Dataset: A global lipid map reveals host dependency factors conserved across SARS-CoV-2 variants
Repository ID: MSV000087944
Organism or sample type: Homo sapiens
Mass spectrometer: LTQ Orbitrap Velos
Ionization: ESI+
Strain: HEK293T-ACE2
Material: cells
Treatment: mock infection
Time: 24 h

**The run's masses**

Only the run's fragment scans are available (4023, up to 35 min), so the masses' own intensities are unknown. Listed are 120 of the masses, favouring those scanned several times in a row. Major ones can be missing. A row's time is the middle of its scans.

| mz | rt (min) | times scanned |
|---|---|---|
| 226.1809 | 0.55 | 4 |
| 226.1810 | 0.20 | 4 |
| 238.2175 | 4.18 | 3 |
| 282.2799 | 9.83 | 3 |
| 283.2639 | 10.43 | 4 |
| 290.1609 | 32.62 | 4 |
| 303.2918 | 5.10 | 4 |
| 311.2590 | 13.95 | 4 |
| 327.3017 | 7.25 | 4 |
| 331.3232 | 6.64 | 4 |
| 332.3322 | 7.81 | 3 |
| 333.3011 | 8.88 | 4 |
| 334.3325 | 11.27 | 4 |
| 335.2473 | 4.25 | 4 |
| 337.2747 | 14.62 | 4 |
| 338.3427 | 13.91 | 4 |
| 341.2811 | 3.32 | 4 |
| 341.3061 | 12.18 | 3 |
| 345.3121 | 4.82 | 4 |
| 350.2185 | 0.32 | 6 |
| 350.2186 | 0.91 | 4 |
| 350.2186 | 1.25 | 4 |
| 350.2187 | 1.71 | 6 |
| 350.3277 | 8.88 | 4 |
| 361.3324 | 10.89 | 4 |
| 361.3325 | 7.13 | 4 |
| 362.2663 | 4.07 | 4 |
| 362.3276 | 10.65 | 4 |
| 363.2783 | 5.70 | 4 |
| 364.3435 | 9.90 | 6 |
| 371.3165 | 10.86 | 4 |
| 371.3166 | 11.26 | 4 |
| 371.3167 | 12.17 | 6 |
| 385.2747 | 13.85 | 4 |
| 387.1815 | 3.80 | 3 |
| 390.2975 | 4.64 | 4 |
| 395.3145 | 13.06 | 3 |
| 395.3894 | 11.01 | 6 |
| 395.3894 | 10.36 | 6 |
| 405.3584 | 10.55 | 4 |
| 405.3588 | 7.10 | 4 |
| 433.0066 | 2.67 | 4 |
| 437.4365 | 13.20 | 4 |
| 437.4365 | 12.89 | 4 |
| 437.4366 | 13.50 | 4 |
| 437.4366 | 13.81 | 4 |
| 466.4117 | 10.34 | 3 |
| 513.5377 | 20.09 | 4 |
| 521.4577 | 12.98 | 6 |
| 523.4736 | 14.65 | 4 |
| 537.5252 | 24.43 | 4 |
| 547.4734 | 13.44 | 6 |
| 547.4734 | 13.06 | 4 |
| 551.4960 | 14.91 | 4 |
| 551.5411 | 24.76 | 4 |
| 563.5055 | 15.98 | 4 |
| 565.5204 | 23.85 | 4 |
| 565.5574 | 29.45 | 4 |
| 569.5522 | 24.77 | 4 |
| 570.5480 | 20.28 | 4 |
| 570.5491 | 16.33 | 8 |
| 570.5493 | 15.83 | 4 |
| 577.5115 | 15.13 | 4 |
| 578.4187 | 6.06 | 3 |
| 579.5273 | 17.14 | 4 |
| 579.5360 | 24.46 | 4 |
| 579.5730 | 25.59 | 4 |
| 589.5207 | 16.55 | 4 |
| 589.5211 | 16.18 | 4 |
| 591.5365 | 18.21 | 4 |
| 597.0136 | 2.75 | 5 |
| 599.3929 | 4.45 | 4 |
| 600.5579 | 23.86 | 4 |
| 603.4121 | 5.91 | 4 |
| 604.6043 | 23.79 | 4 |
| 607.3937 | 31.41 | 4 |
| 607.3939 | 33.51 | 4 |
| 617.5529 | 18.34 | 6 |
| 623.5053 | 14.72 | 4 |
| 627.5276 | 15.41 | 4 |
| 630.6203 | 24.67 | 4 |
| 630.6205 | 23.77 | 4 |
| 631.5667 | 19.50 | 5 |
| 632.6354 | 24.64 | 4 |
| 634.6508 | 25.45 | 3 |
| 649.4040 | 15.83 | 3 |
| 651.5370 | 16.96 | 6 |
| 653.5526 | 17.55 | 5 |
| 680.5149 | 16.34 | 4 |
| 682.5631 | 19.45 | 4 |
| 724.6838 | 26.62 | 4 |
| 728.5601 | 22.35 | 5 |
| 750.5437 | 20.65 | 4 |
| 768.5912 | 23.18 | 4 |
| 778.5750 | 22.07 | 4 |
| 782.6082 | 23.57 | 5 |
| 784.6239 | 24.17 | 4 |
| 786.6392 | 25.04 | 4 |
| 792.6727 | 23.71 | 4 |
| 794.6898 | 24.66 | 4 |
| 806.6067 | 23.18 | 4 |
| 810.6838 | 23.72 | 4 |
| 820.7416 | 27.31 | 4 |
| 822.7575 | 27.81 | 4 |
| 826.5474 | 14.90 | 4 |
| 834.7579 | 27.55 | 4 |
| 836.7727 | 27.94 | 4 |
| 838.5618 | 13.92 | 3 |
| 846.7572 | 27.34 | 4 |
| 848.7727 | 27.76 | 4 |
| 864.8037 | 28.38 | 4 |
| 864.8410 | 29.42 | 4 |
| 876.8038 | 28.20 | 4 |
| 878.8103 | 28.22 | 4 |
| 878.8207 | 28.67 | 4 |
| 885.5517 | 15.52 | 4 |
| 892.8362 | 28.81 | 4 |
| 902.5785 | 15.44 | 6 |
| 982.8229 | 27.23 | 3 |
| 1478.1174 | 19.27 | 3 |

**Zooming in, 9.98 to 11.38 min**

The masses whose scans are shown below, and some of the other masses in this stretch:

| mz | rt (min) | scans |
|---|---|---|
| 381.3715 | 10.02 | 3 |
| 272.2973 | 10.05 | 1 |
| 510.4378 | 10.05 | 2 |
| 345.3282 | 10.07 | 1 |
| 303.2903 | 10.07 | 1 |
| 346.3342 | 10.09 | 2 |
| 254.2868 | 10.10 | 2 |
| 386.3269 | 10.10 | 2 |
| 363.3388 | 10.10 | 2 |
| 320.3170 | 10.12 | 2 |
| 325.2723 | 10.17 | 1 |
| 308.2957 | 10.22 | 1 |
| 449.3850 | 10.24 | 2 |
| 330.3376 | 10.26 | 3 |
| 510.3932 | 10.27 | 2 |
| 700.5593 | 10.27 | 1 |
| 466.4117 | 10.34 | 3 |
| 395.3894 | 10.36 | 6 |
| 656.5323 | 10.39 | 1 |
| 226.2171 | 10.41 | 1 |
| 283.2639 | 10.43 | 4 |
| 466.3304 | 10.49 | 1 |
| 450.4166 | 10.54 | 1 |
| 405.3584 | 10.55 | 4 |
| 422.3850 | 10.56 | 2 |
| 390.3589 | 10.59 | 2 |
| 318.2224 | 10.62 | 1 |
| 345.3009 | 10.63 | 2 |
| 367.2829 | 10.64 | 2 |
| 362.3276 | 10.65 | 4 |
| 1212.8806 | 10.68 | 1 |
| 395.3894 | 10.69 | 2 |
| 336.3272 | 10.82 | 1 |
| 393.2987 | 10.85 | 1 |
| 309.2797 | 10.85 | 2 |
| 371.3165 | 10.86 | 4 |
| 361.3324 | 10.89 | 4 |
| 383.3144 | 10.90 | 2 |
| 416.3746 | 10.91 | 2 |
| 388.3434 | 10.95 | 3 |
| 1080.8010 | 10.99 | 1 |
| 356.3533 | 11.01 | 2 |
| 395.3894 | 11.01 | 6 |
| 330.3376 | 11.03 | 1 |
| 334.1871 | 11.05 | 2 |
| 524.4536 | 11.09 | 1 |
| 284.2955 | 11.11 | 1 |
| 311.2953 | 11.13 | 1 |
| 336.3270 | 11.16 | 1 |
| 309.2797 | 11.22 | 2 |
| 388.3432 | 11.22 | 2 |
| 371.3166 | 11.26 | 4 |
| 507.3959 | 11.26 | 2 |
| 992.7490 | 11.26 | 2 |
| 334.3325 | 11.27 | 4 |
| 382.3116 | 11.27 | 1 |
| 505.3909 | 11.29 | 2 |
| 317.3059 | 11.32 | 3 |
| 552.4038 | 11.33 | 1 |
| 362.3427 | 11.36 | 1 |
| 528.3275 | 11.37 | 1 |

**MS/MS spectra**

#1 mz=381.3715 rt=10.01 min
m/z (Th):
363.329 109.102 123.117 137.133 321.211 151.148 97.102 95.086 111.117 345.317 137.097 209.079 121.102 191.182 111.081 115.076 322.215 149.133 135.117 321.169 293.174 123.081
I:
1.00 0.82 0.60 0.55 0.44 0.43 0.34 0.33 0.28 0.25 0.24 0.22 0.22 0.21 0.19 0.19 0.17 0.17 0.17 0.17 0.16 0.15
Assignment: By mass alone: 151.148 C11H19+, 149.133 C11H17+, 137.133 C10H17+, 135.117 C10H15+, 123.117 C9H15+, 121.102 C9H13+, 111.117 C8H15+, 109.102 C8H13+, 97.102 C7H13+, 95.086 C7H11+. No formula scored well. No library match.

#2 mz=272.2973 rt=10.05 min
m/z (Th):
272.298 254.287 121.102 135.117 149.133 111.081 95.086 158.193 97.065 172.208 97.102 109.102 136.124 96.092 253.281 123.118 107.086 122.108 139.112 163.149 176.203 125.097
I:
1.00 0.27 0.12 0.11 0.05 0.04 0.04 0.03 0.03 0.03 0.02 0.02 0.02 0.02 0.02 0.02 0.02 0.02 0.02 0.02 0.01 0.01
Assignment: Precursor loses H2O to 254.287. No formula scored well. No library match.

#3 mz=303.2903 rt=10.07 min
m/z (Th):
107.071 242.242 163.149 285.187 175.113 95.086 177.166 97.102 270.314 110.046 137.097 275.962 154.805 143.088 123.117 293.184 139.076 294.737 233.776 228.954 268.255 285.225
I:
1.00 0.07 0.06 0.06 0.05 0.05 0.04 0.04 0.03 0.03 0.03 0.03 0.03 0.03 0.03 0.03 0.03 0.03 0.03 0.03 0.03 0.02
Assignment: Best ion formula, uncertain: C18H39O3+.
Ranked candidates for C18H38O3 [M+H]+: 10% 5-butoxyperoxytetradecane, CCCCCCCCCC(CCCC)OOOCCCC; 6% 5-butoxyperoxy-5-butyldecane, CCCCCC(CCCC)(CCCC)OOOCCCC; 6% 2-(2-tetradecan-7-yloxyethoxy)ethanol, CCCCCCCC(CCCCCC)OCCOCCO; 78% other
Assigned peaks: m/z 163.149 C12H19+; m/z 107.071 C4H11O3+; m/z 97.102 C7H13+; m/z 95.086 C7H11+

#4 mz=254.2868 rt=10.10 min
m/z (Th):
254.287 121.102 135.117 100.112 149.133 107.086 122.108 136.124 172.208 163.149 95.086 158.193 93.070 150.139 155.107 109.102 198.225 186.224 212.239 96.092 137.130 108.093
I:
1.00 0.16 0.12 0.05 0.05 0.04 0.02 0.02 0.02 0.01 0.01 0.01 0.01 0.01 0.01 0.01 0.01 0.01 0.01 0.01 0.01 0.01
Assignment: No formula scored well. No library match.

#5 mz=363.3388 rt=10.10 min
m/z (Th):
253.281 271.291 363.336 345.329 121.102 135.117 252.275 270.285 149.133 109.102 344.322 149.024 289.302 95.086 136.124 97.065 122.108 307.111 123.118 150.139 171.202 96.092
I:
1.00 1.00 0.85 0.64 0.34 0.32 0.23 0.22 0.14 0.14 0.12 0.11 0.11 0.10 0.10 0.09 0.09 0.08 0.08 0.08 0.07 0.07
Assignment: Precursor loses H2O to 345.329. By mass alone: 149.133 C11H17+, 135.117 C10H15+, 123.118 C9H15+, 121.102 C9H13+, 109.102 C8H13+, 95.086 C7H11+. No formula scored well. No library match.

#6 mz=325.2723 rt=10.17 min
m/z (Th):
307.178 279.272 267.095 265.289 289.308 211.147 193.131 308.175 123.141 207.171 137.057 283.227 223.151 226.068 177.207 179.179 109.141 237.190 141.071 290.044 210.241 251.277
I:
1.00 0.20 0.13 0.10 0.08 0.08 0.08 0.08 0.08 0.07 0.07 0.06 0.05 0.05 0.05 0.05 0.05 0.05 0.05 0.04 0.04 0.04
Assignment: Best ion formula, uncertain: C18H38NaO3+. Another ion of the same compound would help confirm this. Much of the strong signal is not assigned to this ion.

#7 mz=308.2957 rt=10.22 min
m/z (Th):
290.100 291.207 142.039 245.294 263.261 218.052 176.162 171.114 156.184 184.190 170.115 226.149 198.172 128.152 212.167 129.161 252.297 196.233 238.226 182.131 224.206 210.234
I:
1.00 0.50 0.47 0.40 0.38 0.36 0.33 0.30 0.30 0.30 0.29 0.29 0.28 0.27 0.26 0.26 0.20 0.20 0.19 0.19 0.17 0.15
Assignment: Best ion formula, uncertain: C20H38NO+. This scan alone may not settle the call. Much of the strong signal is not assigned to this ion.

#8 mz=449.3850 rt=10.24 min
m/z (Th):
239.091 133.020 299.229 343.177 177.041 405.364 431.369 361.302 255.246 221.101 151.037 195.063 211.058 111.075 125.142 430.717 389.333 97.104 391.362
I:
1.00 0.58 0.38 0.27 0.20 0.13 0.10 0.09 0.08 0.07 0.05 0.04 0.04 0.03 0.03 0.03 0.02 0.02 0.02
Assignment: Ion formula C25H53O6+; adduct and structure open. This scan alone may not settle the call. Much of the strong signal is not assigned to this ion.

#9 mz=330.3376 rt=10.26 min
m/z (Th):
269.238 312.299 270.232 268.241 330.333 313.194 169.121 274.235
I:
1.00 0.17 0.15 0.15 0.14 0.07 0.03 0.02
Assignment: Best ion formula, uncertain: C20H44NO2+. Much of the strong signal is not assigned to this ion.

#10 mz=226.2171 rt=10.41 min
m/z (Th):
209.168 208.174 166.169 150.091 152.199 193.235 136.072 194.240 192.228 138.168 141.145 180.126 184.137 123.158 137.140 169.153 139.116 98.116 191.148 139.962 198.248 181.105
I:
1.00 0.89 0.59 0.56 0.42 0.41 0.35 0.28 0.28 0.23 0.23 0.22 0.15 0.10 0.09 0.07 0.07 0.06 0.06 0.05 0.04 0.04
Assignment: Best ion formula, uncertain: C14H28NO+. Another ion of the same compound would help confirm this. Much of the strong signal is not assigned to this ion.

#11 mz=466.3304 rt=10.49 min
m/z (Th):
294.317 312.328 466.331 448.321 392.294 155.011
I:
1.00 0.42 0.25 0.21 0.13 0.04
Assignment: Ion C23H49NO6P+, likely [M+H]+ of C23H48NO6P; structure open. Class: Glycerophospholipids.
Assigned peaks: m/z 466.331 C23H49NO6P+ (precursor); m/z 448.321 C23H47NO5P+; m/z 392.294 C20H43NO4P+; m/z 312.328 C20H42NO+; m/z 294.317 C20H40N+

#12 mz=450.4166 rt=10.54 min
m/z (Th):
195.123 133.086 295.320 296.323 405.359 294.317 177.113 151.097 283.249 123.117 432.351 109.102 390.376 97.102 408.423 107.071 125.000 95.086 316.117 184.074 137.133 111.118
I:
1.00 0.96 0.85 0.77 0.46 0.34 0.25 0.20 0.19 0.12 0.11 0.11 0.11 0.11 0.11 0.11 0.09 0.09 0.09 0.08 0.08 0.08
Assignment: [M+NH4]+ of C25H52O5; a weak lead is 2-[2-[2-(2-heptadecoxyethoxy)ethoxy]ethoxy]ethanol, CCCCCCCCCCCCCCCCCOCCOCCOCCOCCO or something close to it.
Ranked candidates for C25H52O5 [M+NH4]+: 41% 2-[2-[2-(2-heptadecoxyethoxy)ethoxy]ethoxy]ethanol, CCCCCCCCCCCCCCCCCOCCOCCOCCOCCO; 59% other
Assigned peaks: m/z 405.359 C23H49O5+; m/z 195.123 C8H19O5+; m/z 151.097 C6H15O4+; m/z 137.133 C10H17+; m/z 123.117 C9H15+; m/z 111.118 C8H15+; m/z 109.102 C8H13+; m/z 107.071 C4H11O3+; m/z 97.102 C7H13+; m/z 95.086 C7H11+

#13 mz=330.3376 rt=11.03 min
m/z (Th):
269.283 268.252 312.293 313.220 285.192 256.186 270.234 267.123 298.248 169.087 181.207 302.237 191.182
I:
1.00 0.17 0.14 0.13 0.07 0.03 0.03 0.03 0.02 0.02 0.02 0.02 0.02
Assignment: Best ion formula, uncertain: C20H44NO2+.

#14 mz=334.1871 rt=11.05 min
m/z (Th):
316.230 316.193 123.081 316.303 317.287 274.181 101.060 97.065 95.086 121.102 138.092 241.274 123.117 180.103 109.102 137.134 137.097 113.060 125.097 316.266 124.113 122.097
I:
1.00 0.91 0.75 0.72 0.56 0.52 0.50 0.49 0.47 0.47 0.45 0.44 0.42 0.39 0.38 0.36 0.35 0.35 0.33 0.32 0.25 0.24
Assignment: By mass alone: 137.134 C10H17+, 124.113 C8H14N+, 123.117 C9H15+, 122.097 C8H12N+, 121.102 C9H13+, 109.102 C8H13+, 95.086 C7H11+. No formula scored well. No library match.

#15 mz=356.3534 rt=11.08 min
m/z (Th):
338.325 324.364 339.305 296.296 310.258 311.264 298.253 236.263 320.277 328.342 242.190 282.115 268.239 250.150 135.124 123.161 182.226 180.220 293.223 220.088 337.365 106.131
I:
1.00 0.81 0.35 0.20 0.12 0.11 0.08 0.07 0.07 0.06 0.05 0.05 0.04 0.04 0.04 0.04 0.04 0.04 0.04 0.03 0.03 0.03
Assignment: Best ion formula, uncertain: C22H46NO2+.

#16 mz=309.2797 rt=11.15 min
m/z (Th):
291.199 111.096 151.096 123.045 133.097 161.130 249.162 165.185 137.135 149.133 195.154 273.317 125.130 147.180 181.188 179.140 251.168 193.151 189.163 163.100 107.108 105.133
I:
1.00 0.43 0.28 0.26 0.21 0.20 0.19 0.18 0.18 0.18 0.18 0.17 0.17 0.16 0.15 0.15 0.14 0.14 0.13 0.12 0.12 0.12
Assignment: Best ion formula, uncertain: C20H37O2+. Much of the strong signal is not assigned to this ion.

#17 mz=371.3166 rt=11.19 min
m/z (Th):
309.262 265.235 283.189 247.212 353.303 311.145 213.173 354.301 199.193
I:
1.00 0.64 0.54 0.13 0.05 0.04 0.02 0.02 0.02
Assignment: Ion formula C22H43O4+; adduct and structure open. This scan alone may not settle the call. Much of the strong signal is not assigned to this ion.

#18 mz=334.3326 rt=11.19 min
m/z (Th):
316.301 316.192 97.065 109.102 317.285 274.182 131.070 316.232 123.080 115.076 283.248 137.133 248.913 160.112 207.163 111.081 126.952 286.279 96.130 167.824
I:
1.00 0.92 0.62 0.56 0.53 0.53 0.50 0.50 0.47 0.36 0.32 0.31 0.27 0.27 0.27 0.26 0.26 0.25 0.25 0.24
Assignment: Best ion formula, uncertain: C19H44NO3+. Another ion of the same compound would help confirm this.

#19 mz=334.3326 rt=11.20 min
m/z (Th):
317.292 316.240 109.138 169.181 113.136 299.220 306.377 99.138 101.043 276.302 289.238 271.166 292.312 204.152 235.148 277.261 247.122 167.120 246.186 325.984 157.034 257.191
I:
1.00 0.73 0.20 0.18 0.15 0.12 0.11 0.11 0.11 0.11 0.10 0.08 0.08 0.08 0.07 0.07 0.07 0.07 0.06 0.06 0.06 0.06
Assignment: Best ion formula, uncertain: C19H44NO3+. Another ion of the same compound would help confirm this. Much of the strong signal is not assigned to this ion.

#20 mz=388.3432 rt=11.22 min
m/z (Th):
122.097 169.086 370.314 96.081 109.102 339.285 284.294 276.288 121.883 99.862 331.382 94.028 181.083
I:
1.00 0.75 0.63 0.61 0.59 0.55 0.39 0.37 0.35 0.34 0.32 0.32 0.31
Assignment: Ion formula C22H46NO4+; adduct and structure open. Class: Fatty Acyls. This scan alone may not settle the call.
Assigned peaks: m/z 284.294 C18H38NO+; m/z 169.086 C9H13O3+; m/z 109.102 C8H13+

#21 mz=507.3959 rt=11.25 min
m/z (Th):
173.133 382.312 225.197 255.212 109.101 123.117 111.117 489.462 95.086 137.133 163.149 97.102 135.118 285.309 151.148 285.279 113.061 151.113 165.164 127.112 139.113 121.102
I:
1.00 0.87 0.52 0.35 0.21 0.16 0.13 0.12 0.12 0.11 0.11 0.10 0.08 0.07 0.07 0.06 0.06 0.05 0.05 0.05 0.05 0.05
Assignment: Ion C33H51N2O2+, likely [M+H]+ of C33H50N2O2; structure open.
Ranked candidates for C33H50N2O2 [M+H]+: 11% CC(C)c1ccc2c(c1)CCC1C(C)(C(=O)N(C(=O)NC3CCCCC3)C3CCCCC3)CCCC21C (in silico); 8% CC(C=CC1=C(C)CCCC1(C)C)=CC=CC(C)=CC(=O)N(C(=O)NC1CCCCC1)C1CCCCC1; 81% other
Assigned peaks: m/z 382.312 C26H40NO+; m/z 285.279 C18H37O2+; m/z 255.212 C19H27+; m/z 225.197 C13H25N2O+; m/z 173.133 C13H17+; m/z 165.164 C12H21+; m/z 163.149 C12H19+; m/z 151.148 C11H19+; m/z 151.113 C10H15O+; m/z 139.113 C9H15O+; m/z 137.133 C10H17+; m/z 135.118 C10H15+; m/z 127.112 C8H15O+; m/z 123.117 C9H15+; m/z 121.102 C9H13+; m/z 113.061 C6H9O2+; m/z 111.117 C8H15+; m/z 109.101 C8H13+; m/z 97.102 C7H13+; m/z 95.086 C7H11+

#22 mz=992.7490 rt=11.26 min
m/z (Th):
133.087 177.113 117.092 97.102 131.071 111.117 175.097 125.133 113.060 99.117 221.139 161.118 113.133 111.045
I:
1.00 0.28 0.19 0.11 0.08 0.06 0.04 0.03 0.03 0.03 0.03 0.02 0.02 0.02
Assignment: Ion C50H106NO17+, likely [M+NH4]+ of C50H102O17; structure open.
Ranked candidates for C50H102O17 [M+NH4]+: 50% CCCCCCCCCCCCCCCCCCOCCOCCOCCOCCOCCOCCOCCOCCOCCOCCOCCOCCOCCOCCOCCOCCO; 5% CC(C)CCCCCCCCCCCCCCCOCCOCCOCCOCCOCCOCCOCCOCCOCCOCCOCCOCCOCCOCCOCCOCCO; 45% other
Assigned peaks: m/z 177.113 C8H17O4+; m/z 175.097 C8H15O4+; m/z 133.087 C6H13O3+; m/z 131.071 C6H11O3+; m/z 117.092 C6H13O2+; m/z 111.117 C8H15+; m/z 97.102 C7H13+

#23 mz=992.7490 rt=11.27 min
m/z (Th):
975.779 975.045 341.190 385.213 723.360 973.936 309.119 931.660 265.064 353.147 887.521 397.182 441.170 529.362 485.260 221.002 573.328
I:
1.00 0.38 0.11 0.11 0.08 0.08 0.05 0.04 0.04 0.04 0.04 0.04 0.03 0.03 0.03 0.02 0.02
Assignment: Best ion formula, uncertain: C50H106NO17+. This scan alone may not settle the call. Much of the strong signal is not assigned to this ion.

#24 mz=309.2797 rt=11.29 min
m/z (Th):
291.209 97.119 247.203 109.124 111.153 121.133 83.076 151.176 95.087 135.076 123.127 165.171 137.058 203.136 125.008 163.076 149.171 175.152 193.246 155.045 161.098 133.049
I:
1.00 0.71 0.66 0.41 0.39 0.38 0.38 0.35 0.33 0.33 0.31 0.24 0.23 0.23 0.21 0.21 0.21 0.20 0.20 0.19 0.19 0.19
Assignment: Best ion formula, uncertain: C20H37O2+. Much of the strong signal is not assigned to this ion.

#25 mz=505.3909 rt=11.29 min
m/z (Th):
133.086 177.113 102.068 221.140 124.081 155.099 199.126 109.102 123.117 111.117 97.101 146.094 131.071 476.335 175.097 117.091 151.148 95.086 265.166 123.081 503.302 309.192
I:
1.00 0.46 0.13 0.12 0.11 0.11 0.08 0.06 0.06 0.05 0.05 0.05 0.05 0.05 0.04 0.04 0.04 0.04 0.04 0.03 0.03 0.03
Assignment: Best ion formula, uncertain: C31H53O5+.
Assigned peaks: m/z 175.097 C8H15O4+; m/z 151.148 C11H19+; m/z 131.071 C6H11O3+; m/z 123.117 C9H15+; m/z 117.091 C6H13O2+; m/z 111.117 C8H15+; m/z 109.102 C8H13+; m/z 97.101 C7H13+

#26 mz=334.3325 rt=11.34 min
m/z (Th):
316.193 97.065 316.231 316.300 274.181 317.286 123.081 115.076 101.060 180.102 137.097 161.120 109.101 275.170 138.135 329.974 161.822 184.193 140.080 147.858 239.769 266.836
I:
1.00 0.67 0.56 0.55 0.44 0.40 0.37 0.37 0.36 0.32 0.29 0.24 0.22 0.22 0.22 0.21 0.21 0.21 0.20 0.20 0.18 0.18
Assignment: Best ion formula, uncertain: C19H44NO3+. Another ion of the same compound would help confirm this.

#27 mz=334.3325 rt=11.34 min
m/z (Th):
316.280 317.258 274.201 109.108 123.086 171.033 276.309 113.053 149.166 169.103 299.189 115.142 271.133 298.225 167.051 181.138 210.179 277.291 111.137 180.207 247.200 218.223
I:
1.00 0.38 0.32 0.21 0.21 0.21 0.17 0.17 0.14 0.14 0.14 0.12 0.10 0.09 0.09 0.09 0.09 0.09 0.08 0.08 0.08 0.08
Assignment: Best ion formula, uncertain: C19H44NO3+. Another ion of the same compound would help confirm this. Much of the strong signal is not assigned to this ion.

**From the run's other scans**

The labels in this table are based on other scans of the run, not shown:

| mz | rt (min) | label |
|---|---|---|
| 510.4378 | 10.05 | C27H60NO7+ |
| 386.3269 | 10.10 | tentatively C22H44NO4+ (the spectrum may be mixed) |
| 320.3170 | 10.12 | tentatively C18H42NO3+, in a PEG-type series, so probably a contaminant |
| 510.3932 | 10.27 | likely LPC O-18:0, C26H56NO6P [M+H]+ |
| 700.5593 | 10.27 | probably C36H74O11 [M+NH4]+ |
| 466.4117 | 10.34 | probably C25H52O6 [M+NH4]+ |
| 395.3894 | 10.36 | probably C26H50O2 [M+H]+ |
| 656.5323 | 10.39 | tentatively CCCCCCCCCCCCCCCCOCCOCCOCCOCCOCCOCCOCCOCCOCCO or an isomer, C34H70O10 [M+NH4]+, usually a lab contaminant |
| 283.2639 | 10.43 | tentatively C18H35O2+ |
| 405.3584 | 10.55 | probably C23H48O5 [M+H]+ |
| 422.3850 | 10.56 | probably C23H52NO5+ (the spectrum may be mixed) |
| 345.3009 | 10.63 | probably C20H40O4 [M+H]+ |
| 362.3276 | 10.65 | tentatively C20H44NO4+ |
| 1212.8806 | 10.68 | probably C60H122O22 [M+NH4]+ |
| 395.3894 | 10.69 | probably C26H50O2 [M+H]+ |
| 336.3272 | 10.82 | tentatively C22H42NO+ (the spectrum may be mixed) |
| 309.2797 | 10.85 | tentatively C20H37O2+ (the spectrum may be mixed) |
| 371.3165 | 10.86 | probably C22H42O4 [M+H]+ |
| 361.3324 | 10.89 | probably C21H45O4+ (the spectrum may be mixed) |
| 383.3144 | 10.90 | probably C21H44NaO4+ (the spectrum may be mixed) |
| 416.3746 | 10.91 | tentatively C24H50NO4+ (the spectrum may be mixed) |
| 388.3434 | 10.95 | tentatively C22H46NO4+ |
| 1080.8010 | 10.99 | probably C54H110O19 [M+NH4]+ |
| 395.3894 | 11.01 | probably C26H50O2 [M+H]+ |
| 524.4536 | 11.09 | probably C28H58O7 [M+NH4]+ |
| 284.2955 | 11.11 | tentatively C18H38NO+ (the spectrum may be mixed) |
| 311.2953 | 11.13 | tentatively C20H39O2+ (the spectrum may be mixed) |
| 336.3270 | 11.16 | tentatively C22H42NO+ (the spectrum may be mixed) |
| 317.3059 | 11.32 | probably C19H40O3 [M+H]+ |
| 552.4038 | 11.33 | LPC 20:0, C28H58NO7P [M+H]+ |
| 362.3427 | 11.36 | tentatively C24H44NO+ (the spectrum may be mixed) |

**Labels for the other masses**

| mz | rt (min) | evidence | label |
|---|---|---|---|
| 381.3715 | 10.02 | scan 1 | unknown |
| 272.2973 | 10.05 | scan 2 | unknown |
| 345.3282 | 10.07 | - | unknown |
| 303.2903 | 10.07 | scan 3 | tentatively C18H39O3+ |
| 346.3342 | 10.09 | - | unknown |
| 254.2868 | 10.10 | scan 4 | unknown |
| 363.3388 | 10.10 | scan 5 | unknown |
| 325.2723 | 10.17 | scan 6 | tentatively C18H38NaO3+ (the spectrum may be mixed) |
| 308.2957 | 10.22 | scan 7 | tentatively C20H38NO+ (the spectrum may be mixed) |
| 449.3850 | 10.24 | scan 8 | probably C25H53O6+ (the spectrum may be mixed) |
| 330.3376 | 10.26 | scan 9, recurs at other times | tentatively C20H44NO2+ (the spectrum may be mixed) (perhaps background, or a peak's tail) |
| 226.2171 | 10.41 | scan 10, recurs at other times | tentatively C14H28NO+ (the spectrum may be mixed) (perhaps background, or a peak's tail) |
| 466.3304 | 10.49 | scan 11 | probably C23H48NO6P [M+H]+ |
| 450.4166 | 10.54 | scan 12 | tentatively 2-[2-[2-(2-heptadecoxyethoxy)ethoxy]ethoxy]ethanol or an isomer, C25H52O5 [M+NH4]+, usually a lab contaminant |
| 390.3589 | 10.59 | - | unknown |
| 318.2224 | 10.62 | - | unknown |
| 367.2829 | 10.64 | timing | probably [M+Na]+ of the molecule that gives 345.3009 (C20H40O4) |
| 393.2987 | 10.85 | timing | probably [M+Na]+ of the molecule that gives 371.3165 (C22H42O4) |
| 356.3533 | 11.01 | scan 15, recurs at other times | tentatively C22H46NO2+ (perhaps background, or a peak's tail) |
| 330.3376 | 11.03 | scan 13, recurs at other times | tentatively C20H44NO2+ (perhaps background, or a peak's tail) |
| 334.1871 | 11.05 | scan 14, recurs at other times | unknown (perhaps background, or a peak's tail) |
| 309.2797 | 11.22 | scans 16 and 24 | tentatively C20H37O2+ (the spectrum may be mixed) |
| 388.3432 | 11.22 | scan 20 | probably C22H46NO4+ |
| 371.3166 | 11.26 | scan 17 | probably C22H43O4+ (the spectrum may be mixed) |
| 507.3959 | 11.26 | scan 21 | probably C33H50N2O2 [M+H]+ |
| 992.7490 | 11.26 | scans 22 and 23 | probably C50H102O17 [M+NH4]+ |
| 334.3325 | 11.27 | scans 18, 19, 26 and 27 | tentatively C19H44NO3+ |
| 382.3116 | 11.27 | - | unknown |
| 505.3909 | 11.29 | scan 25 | tentatively C31H53O5+ |
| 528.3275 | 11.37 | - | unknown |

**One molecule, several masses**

- At 10.63 min, 2 masses probably come from one molecule, C20H40O4: 345.3009 [M+H]+ and 367.2829 [M+Na]+.
- At 10.86 min, 2 masses probably come from one molecule, C22H42O4: 371.3165 [M+H]+ and 393.2987 [M+Na]+.